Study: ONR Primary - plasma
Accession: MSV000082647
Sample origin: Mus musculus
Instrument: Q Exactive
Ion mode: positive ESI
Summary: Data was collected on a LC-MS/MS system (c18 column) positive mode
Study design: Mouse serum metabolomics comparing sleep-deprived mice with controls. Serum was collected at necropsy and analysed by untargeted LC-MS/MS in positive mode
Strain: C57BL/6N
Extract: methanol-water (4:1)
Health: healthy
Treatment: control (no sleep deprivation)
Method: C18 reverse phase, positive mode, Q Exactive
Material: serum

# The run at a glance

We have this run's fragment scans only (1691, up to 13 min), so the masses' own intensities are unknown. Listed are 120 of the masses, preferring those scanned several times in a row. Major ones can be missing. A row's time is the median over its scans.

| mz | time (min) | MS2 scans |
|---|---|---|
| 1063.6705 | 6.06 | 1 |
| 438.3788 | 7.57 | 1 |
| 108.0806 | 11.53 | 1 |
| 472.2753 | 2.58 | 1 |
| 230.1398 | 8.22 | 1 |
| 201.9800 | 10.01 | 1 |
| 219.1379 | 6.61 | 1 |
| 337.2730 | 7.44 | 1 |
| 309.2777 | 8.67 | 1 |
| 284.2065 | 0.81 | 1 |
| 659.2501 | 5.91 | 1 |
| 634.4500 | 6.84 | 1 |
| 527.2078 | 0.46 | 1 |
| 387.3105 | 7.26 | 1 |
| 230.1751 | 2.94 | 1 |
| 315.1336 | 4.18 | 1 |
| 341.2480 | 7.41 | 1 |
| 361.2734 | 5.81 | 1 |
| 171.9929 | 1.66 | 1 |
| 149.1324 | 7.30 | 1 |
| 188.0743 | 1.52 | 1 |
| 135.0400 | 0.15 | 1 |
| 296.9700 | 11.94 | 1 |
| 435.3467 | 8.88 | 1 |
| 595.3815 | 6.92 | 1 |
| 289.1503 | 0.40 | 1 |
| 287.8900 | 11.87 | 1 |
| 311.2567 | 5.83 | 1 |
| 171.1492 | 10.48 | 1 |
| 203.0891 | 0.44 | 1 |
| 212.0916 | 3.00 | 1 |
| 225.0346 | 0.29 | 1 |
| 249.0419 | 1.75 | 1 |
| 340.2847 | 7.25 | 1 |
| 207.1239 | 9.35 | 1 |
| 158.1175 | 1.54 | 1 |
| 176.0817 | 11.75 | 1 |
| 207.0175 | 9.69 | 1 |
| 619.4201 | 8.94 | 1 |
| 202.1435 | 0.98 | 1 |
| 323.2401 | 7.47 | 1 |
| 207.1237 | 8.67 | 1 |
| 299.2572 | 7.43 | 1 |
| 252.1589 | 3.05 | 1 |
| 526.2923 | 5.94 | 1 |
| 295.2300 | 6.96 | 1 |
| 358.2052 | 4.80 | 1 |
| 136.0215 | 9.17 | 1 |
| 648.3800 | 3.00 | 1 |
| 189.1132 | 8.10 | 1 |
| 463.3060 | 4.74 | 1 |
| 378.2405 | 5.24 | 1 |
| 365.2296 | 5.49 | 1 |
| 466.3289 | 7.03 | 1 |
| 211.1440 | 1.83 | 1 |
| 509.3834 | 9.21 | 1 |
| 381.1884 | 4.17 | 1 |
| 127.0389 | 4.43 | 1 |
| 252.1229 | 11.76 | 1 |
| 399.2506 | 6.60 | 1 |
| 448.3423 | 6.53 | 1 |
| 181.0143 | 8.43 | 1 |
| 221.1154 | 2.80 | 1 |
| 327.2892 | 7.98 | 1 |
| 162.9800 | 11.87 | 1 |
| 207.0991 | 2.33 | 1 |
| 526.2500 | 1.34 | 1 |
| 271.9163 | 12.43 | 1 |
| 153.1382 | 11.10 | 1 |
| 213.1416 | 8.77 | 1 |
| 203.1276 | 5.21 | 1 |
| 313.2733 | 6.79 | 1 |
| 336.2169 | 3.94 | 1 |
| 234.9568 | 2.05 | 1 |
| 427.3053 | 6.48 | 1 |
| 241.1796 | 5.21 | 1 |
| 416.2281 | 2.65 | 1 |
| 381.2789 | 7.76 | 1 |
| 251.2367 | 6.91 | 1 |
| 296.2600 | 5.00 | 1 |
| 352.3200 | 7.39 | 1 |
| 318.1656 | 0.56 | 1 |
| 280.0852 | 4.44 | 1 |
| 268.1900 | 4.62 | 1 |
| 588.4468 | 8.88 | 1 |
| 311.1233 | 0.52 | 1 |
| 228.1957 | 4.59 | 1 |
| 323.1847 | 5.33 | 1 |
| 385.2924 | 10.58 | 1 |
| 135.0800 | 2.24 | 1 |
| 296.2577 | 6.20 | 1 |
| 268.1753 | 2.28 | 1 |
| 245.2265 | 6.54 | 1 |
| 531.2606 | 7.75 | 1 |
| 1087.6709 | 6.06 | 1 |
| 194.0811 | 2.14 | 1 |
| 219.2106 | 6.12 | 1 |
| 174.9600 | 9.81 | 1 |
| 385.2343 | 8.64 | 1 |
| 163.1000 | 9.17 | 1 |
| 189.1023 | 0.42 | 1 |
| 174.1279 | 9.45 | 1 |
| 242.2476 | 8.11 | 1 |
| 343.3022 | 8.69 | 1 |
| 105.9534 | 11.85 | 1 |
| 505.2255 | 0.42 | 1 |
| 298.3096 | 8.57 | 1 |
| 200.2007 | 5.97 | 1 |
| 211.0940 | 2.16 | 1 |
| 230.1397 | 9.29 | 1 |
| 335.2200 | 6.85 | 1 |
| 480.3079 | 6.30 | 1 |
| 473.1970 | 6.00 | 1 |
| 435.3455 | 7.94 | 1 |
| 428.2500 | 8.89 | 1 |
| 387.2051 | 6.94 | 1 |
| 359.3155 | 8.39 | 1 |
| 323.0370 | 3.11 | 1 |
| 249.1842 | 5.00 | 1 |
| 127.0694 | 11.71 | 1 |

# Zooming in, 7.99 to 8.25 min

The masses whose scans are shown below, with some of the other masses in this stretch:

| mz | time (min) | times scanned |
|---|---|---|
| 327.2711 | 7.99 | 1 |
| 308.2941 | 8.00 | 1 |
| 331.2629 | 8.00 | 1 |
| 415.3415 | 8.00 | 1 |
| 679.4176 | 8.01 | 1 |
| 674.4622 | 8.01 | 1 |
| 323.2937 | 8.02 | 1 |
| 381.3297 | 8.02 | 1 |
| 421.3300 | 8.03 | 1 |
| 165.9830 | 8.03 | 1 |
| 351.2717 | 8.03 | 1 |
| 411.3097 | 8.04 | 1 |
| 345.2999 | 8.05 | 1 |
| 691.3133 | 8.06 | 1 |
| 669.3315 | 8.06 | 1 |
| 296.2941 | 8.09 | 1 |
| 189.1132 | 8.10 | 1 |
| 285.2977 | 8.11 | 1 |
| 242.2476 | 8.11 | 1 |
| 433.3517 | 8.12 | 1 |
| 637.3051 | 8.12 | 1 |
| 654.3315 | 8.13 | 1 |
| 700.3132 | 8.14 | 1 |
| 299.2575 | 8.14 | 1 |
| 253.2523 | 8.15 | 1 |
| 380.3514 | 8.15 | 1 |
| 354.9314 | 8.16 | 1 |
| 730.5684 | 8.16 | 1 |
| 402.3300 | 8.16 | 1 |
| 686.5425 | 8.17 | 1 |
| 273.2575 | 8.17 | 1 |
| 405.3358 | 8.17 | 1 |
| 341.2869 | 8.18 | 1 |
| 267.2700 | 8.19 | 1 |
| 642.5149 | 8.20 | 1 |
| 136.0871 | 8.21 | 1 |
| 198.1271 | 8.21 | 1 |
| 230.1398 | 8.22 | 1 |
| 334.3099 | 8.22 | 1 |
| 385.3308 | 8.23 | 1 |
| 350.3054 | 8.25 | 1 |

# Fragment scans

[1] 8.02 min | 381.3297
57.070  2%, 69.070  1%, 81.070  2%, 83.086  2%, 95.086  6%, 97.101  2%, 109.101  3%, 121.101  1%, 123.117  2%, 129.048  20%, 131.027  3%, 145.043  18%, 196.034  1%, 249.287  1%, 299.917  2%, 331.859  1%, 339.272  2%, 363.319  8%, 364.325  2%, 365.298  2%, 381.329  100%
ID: Losses from the precursor: H2O to 363.319. Low-mass fragments fit 123.117 C9H15+, 121.101 C9H13+, 109.101 C8H13+, 97.101 C7H13+, 95.086 C7H11+, 83.086 C6H11+, 81.070 C6H9+, 69.070 C5H9+, 57.070 C4H9+.

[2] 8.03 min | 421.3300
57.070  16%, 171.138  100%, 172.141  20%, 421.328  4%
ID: Ion formula probably C26H45O4+. A better scan would help confirm this. Estimated probability 0.70.
Assigned peaks: 421.328 C26H45O4+ precursor | 171.138 C10H19O2+ | 57.070 C4H9+

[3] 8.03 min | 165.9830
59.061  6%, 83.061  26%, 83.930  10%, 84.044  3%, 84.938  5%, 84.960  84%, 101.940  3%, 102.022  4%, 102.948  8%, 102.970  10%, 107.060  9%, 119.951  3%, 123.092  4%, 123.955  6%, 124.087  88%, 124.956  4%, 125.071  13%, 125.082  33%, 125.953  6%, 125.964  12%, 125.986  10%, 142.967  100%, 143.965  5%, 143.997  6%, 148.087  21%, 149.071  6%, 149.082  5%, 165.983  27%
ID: Not annotated.

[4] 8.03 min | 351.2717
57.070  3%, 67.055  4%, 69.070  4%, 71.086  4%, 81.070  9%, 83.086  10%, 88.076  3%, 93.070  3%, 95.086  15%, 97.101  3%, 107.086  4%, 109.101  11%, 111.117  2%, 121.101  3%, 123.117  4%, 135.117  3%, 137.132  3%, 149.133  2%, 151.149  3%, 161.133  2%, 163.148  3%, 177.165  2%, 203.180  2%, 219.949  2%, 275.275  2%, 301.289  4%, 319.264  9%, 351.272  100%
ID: Low-mass fragments fit 163.148 C12H19+, 161.133 C12H17+, 151.149 C11H19+, 149.133 C11H17+, 137.132 C10H17+, 135.117 C10H15+, 123.117 C9H15+, 121.101 C9H13+, 111.117 C8H15+, 109.101 C8H13+, 107.086 C8H11+, 97.101 C7H13+, 95.086 C7H11+, 93.070 C7H9+, 88.076 C4H10NO+, 83.086 C6H11+, 81.070 C6H9+, 71.086 C5H11+, 69.070 C5H9+, 67.055 C5H7+, 57.070 C4H9+.

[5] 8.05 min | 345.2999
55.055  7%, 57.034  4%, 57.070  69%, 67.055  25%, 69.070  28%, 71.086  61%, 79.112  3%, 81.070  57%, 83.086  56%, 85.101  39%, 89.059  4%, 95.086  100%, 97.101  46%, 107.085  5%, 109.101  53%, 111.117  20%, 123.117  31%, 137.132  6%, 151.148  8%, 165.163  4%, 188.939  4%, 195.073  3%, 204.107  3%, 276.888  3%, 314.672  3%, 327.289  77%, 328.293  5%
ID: Likely the lipid MG 17:0 (C20H40O4, [M+H]+). Estimated probability 0.77.
Assigned peaks: 327.289 C20H39O3+ (loss of H2O) | 151.148 C11H19+ | 137.132 C10H17+ | 123.117 C9H15+ | 111.117 C8H15+ | 109.101 C8H13+ | 107.085 C8H11+ | 97.101 C7H13+ | 95.086 C7H11+ | 85.101 C6H13+ | 83.086 C6H11+ | 81.070 C6H9+ | 71.086 C5H11+ | 69.070 C5H9+ | 67.055 C5H7+ | 57.070 C4H9+ | 57.034 C3H5O+ | 55.055 C4H7+

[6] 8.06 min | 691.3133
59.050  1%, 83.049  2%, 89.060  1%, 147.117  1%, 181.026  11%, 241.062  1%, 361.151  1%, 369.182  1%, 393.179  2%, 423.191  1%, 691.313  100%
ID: Ion C34H54NaO9P2+, likely [M+Na]+ of C34H54O9P2; structure open. Another ion of the same compound would help confirm this. Estimated probability 0.79.
Assigned peaks: 691.313 C34H54NaO9P2+ precursor | 147.117 C11H15+ | 83.049 C5H7O+ | 59.050 C3H7O+

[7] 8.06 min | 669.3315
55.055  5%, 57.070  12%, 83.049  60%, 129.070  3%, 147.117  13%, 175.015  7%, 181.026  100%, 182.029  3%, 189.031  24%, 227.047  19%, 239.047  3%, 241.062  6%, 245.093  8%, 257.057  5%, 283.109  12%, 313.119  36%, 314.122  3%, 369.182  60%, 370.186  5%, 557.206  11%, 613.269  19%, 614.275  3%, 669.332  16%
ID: Comes out with scan 6, and together they fit one molecule, C34H54O9P2, as [M+Na]+ there and [M+H]+ here. That would make the ion C34H55O9P2+.
Candidates for C34H54O9P2 [M+H]+, with the chance of each: COP(=O)(OCC1(CO)COP(=O)(Oc2ccc(C(C)(C)C)cc2C(C)(C)C)OC1)Oc1ccc(C(C)(C)C)cc1C(C)(C)C (in silico): 0.19 | something else: 0.81
Assigned peaks: 669.332 C34H55O9P2+ precursor | 613.269 C30H47O9P2+ (loss of C4H8) | 557.206 C26H39O9P2+ | 369.182 C19H30O5P+ | 313.119 C15H22O5P+ | 283.109 C14H20O4P+ | 257.057 C11H14O5P+ | 245.093 C11H18O4P+ | 241.062 C11H14O4P+ | 227.047 C10H12O4P+ | 189.031 C7H10O4P+ | 181.026 C5H10O5P+ | 175.015 C6H8O4P+ | 147.117 C11H15+ | 83.049 C5H7O+ | 57.070 C4H9+ | 55.055 C4H7+

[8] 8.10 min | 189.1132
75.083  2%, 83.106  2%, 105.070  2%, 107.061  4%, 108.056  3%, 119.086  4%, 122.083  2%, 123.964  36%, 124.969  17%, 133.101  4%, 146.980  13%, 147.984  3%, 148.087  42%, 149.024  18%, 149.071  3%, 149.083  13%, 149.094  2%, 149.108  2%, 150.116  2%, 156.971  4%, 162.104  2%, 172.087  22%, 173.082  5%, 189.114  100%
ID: Ion formula probably C10H13N4+. May be an in-source fragment.

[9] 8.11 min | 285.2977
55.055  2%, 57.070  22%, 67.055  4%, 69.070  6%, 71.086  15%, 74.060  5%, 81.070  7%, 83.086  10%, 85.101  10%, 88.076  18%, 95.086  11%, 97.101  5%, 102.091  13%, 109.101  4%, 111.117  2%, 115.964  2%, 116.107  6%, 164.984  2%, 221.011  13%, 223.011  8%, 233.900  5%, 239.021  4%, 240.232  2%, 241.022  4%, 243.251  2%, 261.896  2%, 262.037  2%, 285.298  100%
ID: Low-mass fragments fit 85.101 C6H13+, 83.086 C6H11+, 81.070 C6H9+, 74.060 C3H8NO+, 71.086 C5H11+, 69.070 C5H9+, 67.055 C5H7+, 57.070 C4H9+, 55.055 C4H7+.

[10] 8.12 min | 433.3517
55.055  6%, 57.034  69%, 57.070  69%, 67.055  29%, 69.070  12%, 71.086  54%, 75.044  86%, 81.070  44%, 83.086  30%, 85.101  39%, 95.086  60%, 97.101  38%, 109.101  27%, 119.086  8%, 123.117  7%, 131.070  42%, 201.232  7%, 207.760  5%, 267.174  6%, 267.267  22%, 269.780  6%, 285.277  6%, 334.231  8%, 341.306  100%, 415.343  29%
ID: [M+H]+ of C24H48O6; a weak lead is 3-(2,3-Dihydroxypropoxy)-2-hydroxypropyl stearate, CCCCCCCCCCCCCCCCCC(=O)OCC(O)COCC(O)CO or something close to it. Estimated probability 0.59. Class: Glycerolipids.
Assigned peaks: 415.343 C24H47O5+ (loss of H2O) | 341.306 C21H41O3+ (loss of C3H8O3) | 131.070 C6H11O3+ | 123.117 C9H15+ | 119.086 C9H11+ | 109.101 C8H13+ | 97.101 C7H13+ | 95.086 C7H11+ | 85.101 C6H13+ | 83.086 C6H11+ | 81.070 C6H9+ | 75.044 C3H7O2+ | 71.086 C5H11+ | 69.070 C5H9+ | 67.055 C5H7+ | 57.070 C4H9+ | 57.034 C3H5O+ | 55.055 C4H7+

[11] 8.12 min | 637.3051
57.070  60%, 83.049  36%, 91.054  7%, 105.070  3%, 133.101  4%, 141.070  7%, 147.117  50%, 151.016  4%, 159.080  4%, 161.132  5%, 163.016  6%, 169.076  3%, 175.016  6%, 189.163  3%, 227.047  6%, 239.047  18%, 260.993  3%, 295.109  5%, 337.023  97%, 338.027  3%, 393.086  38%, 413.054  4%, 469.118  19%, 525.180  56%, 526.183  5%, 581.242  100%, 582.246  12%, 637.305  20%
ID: Ion formula probably C33H51O8P2+. Estimated probability 0.66.
Candidates for C33H50O8P2 [M+H]+, with the chance of each: CC(C)(C)c1ccc(OP2(=O)OCC3(CO2)COP(=O)(Oc2ccc(C(C)(C)C)cc2C(C)(C)C)OC3)c(C(C)(C)C)c1: 0.49 | something else: 0.51
Assigned peaks: 637.305 C33H51O8P2+ precursor | 581.242 C29H43O8P2+ (loss of C4H8) | 525.180 C25H35O8P2+ | 469.118 C21H27O8P2+ | 413.054 C17H19O8P2+ | 393.086 C15H23O8P2+ | 337.023 C11H15O8P2+ | 295.109 C15H20O4P+ | 239.047 C11H12O4P+ | 227.047 C10H12O4P+ | 175.016 C6H8O4P+ | 163.016 C5H8O4P+ | 161.132 C12H17+ | 159.080 C11H11O+ | 147.117 C11H15+ | 141.070 C11H9+ | 91.054 C7H7+ | 83.049 C5H7O+ | 57.070 C4H9+

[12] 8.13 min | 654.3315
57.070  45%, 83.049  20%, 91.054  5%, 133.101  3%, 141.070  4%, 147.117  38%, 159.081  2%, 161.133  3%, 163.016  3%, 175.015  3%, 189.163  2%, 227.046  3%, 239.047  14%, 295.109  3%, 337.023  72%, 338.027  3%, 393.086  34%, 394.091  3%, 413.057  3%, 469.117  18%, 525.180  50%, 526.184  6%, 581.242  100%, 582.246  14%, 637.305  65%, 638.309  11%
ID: [M+NH4]+ of C33H50O8P2; best candidate, uncertain: CC(C)(C)c1ccc(OP2(=O)OCC3(CO2)COP(=O)(Oc2ccc(C(C)(C)C)cc2C(C)(C)C)OC3)c(C(C)(C)C)c1. Estimated probability 0.64.
Candidates for C33H50O8P2 [M+NH4]+, with the chance of each: CC(C)(C)c1ccc(OP2(=O)OCC3(CO2)COP(=O)(Oc2ccc(C(C)(C)C)cc2C(C)(C)C)OC3)c(C(C)(C)C)c1: 0.64 | something else: 0.36
Assigned peaks: 637.305 C33H51O8P2+ (loss of NH3) | 581.242 C29H43O8P2+ (loss of C4H11N) | 525.180 C25H35O8P2+ | 469.117 C21H27O8P2+ | 393.086 C15H23O8P2+ | 337.023 C11H15O8P2+ | 239.047 C11H12O4P+ | 147.117 C11H15+ | 91.054 C7H7+ | 83.049 C5H7O+ | 57.070 C4H9+

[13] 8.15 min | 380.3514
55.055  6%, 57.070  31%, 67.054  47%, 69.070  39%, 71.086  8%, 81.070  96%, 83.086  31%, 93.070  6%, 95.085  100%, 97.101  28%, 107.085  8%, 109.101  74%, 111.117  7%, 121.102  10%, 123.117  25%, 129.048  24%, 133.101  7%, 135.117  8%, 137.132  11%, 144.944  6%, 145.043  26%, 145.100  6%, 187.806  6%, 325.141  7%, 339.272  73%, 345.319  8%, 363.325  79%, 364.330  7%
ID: Ion C24H46NO2+, likely [M+NH4]+ of C24H42O2; structure open. Estimated probability 0.83.
Assigned peaks: 363.325 C24H43O2+ (loss of NH3) | 145.100 C11H13+ | 137.132 C10H17+ | 135.117 C10H15+ | 133.101 C10H13+ | 123.117 C9H15+ | 121.102 C9H13+ | 111.117 C8H15+ | 109.101 C8H13+ | 107.085 C8H11+ | 97.101 C7H13+ | 95.085 C7H11+ | 93.070 C7H9+ | 83.086 C6H11+ | 81.070 C6H9+ | 71.086 C5H11+ | 69.070 C5H9+ | 67.054 C5H7+ | 57.070 C4H9+ | 55.055 C4H7+

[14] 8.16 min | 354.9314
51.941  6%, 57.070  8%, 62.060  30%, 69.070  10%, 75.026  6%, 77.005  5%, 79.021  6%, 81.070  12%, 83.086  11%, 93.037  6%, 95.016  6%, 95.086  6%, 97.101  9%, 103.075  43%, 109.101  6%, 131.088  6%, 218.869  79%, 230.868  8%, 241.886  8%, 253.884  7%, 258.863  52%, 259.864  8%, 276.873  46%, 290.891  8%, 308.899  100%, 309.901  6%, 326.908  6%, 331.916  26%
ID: Reads as inorganic or metal-containing ion. Estimated probability 0.80.

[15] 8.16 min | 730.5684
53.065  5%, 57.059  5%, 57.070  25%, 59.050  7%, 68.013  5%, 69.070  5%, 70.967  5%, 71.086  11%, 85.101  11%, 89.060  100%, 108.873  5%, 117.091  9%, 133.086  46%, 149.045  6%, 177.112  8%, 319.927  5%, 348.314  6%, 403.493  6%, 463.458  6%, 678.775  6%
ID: [M+NH4]+ of C37H76O12; a weak lead is CCCCCCCCCCCCCCCOCCOCCOCCOCCOCCOCCOCCOCCOCCOCCOCCO or something close to it. Estimated probability 0.51. Class: Organooxygen compounds.
Assigned peaks: 177.112 C8H17O4+ | 149.045 C5H9O5+ | 133.086 C6H13O3+ | 117.091 C6H13O2+ | 89.060 C4H9O2+ | 85.101 C6H13+ | 71.086 C5H11+ | 69.070 C5H9+ | 59.050 C3H7O+ | 57.070 C4H9+

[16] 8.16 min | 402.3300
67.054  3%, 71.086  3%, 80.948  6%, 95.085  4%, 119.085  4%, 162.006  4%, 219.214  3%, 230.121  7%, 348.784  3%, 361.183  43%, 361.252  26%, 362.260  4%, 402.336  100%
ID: Low-mass fragments fit 95.085 C7H11+, 71.086 C5H11+, 67.054 C5H7+.

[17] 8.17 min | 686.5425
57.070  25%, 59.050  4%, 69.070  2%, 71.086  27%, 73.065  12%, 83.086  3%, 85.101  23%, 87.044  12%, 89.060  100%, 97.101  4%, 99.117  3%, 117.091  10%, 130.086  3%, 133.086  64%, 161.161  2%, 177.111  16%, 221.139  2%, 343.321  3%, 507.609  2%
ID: [M+NH4]+ of C35H72O11; a weak lead is CCCCCCCCCCCCCCCOCCOCCOCCOCCOCCOCCOCCOCCOCCOCCO or something close to it. Estimated probability 0.52. Class: Organooxygen compounds.
Candidates for C35H72O11 [M+NH4]+, with the chance of each: CCCCCCCCCCCCCCCOCCOCCOCCOCCOCCOCCOCCOCCOCCOCCO: 0.40 | something else: 0.60
Assigned peaks: 177.111 C8H17O4+ | 133.086 C6H13O3+ | 117.091 C6H13O2+ | 97.101 C7H13+ | 89.060 C4H9O2+ | 87.044 C4H7O2+ | 85.101 C6H13+ | 73.065 C4H9O+ | 71.086 C5H11+ | 57.070 C4H9+

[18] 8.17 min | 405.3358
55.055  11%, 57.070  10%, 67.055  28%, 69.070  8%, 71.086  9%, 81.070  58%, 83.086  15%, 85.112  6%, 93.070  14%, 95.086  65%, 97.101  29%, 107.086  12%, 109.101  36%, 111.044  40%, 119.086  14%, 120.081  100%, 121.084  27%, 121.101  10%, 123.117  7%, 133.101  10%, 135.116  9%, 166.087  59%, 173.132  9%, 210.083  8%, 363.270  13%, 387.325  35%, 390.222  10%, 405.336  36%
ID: Losses from the precursor: H2O to 387.325. Low-mass fragments fit 173.132 C13H17+, 166.087 C9H12NO2+, 133.101 C10H13+, 123.117 C9H15+, 121.101 C9H13+, 120.081 C8H10N+, 119.086 C9H11+, 111.044 C6H7O2+, 109.101 C8H13+, 107.086 C8H11+, 97.101 C7H13+, 95.086 C7H11+, 93.070 C7H9+, 83.086 C6H11+, 81.070 C6H9+, 71.086 C5H11+, 69.070 C5H9+, 67.055 C5H7+, 57.070 C4H9+, 55.055 C4H7+. Often a marker: 120.081 (phenylalanine immonium); isomers are possible.

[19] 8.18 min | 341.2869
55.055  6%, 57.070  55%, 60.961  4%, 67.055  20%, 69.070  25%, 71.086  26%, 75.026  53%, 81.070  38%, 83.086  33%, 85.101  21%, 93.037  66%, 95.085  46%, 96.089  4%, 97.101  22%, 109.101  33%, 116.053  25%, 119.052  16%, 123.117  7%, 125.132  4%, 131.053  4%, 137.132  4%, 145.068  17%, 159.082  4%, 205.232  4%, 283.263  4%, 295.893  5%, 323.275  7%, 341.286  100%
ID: Candidate ion formulas, none certain: C21H41OS+ 0.40. Low-mass fragments fit 137.132 C10H17+, 125.132 C9H17+, 123.117 C9H15+, 109.101 C8H13+, 97.101 C7H13+, 95.085 C7H11+, 85.101 C6H13+, 83.086 C6H11+, 81.070 C6H9+, 71.086 C5H11+, 69.070 C5H9+, 67.055 C5H7+, 57.070 C4H9+, 55.055 C4H7+.

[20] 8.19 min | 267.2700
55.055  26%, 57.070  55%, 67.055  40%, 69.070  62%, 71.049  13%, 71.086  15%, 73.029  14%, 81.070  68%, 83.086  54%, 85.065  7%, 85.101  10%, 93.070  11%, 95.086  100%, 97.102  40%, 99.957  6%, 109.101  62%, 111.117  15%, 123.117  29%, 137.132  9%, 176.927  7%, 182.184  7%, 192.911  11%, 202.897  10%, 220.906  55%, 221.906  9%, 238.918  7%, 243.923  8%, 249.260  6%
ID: Ion formula probably C18H35O+. Estimated probability 0.78.
Assigned peaks: 137.132 C10H17+ | 123.117 C9H15+ | 111.117 C8H15+ | 109.101 C8H13+ | 97.102 C7H13+ | 95.086 C7H11+ | 93.070 C7H9+ | 85.101 C6H13+ | 85.065 C5H9O+ | 83.086 C6H11+ | 81.070 C6H9+ | 71.086 C5H11+ | 71.049 C4H7O+ | 69.070 C5H9+ | 67.055 C5H7+ | 57.070 C4H9+ | 55.055 C4H7+

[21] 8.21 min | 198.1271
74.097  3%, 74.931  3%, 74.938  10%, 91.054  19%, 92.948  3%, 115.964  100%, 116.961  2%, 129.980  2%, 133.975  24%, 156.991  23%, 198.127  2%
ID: The ion is C14H16N+. Some main peaks are unassigned, so the spectrum may be mixed.

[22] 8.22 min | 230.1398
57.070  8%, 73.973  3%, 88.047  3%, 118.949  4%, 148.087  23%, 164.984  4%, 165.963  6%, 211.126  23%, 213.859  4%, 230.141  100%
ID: The ion is C12H16N5+. A better scan would help confirm this.

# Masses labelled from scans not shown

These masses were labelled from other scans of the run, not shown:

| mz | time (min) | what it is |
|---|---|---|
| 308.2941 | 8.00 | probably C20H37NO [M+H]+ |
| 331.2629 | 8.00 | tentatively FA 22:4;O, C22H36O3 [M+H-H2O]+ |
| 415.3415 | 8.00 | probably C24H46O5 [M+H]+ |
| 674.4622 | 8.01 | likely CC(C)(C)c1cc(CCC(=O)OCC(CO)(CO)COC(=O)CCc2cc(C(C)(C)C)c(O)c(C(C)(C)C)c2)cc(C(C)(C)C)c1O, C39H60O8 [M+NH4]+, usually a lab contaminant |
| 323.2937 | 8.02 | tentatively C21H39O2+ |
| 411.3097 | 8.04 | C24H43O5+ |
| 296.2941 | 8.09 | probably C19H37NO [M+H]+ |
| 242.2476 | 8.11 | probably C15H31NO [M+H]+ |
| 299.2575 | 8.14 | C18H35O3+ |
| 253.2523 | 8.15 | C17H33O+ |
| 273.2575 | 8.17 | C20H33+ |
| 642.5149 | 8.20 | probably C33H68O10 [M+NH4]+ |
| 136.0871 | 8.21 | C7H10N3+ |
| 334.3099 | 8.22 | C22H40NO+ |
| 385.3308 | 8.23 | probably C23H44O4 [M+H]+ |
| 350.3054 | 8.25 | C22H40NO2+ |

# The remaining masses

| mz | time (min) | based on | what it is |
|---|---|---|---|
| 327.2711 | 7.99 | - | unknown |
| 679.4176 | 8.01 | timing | probably [M+Na]+ of the molecule that gives 674.4622 (C39H60O8), usually a lab contaminant |
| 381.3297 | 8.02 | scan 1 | unknown |
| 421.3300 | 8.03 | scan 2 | tentatively C26H45O4+ |
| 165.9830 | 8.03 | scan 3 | unknown |
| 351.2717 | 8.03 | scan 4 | unknown |
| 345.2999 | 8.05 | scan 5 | likely MG 17:0, C20H40O4 [M+H]+ |
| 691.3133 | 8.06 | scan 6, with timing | probably [M+Na]+ of the molecule that gives 669.3315 (C34H54O9P2) |
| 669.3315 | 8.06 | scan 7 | probably C34H54O9P2 [M+H]+ |
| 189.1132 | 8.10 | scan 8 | tentatively C10H13N4+ |
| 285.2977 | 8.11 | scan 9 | unknown |
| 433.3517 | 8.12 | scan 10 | tentatively 3-(2,3-Dihydroxypropoxy)-2-hydroxypropyl stearate or an isomer, C24H48O6 [M+H]+, usually a lab contaminant |
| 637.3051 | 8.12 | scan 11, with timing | probably [M+H]+ of the molecule that gives 654.3315 (C33H50O8P2), usually a lab contaminant |
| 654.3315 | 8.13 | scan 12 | tentatively CC(C)(C)c1ccc(OP2(=O)OCC3(CO2)COP(=O)(Oc2ccc(C(C)(C)C)cc2C(C)(C)C)OC3)c(C(C)(C)C)c1, C33H50O8P2 [M+NH4]+, usually a lab contaminant |
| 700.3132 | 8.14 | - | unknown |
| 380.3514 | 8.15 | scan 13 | probably C24H42O2 [M+NH4]+ |
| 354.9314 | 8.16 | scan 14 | probably an inorganic or metal-containing ion |
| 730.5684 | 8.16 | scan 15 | tentatively CCCCCCCCCCCCCCCOCCOCCOCCOCCOCCOCCOCCOCCOCCOCCOCCO or an isomer, C37H76O12 [M+NH4]+, usually a lab contaminant |
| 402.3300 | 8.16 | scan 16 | unknown |
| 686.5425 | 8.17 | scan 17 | tentatively CCCCCCCCCCCCCCCOCCOCCOCCOCCOCCOCCOCCOCCOCCOCCO or an isomer, C35H72O11 [M+NH4]+, usually a lab contaminant |
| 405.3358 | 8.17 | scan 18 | unknown |
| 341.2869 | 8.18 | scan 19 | unknown |
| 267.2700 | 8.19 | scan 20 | tentatively C18H35O+ |
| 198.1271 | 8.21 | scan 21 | probably C14H16N+ (the spectrum may be mixed) |
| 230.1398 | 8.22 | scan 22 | probably C12H16N5+ |

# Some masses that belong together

- At 8.01 min, 2 masses probably come from one molecule, likely CC(C)(C)c1cc(CCC(=O)OCC(CO)(CO)COC(=O)CCc2cc(C(C)(C)C)c(O)c(C(C)(C)C)c2)cc(C(C)(C)C)c1O (C39H60O8), usually a lab contaminant: 674.4622 [M+NH4]+ and 679.4176 [M+Na]+.
- At 8.06 min, 2 masses probably come from one molecule, C34H54O9P2: 669.3315 [M+H]+ and 691.3133 [M+Na]+.
- At 8.13 min, 2 masses probably come from one molecule, tentatively CC(C)(C)c1ccc(OP2(=O)OCC3(CO2)COP(=O)(Oc2ccc(C(C)(C)C)cc2C(C)(C)C)OC3)c(C(C)(C)C)c1 (C33H50O8P2), usually a lab contaminant: 654.3315 [M+NH4]+ and 637.3051 [M+H]+.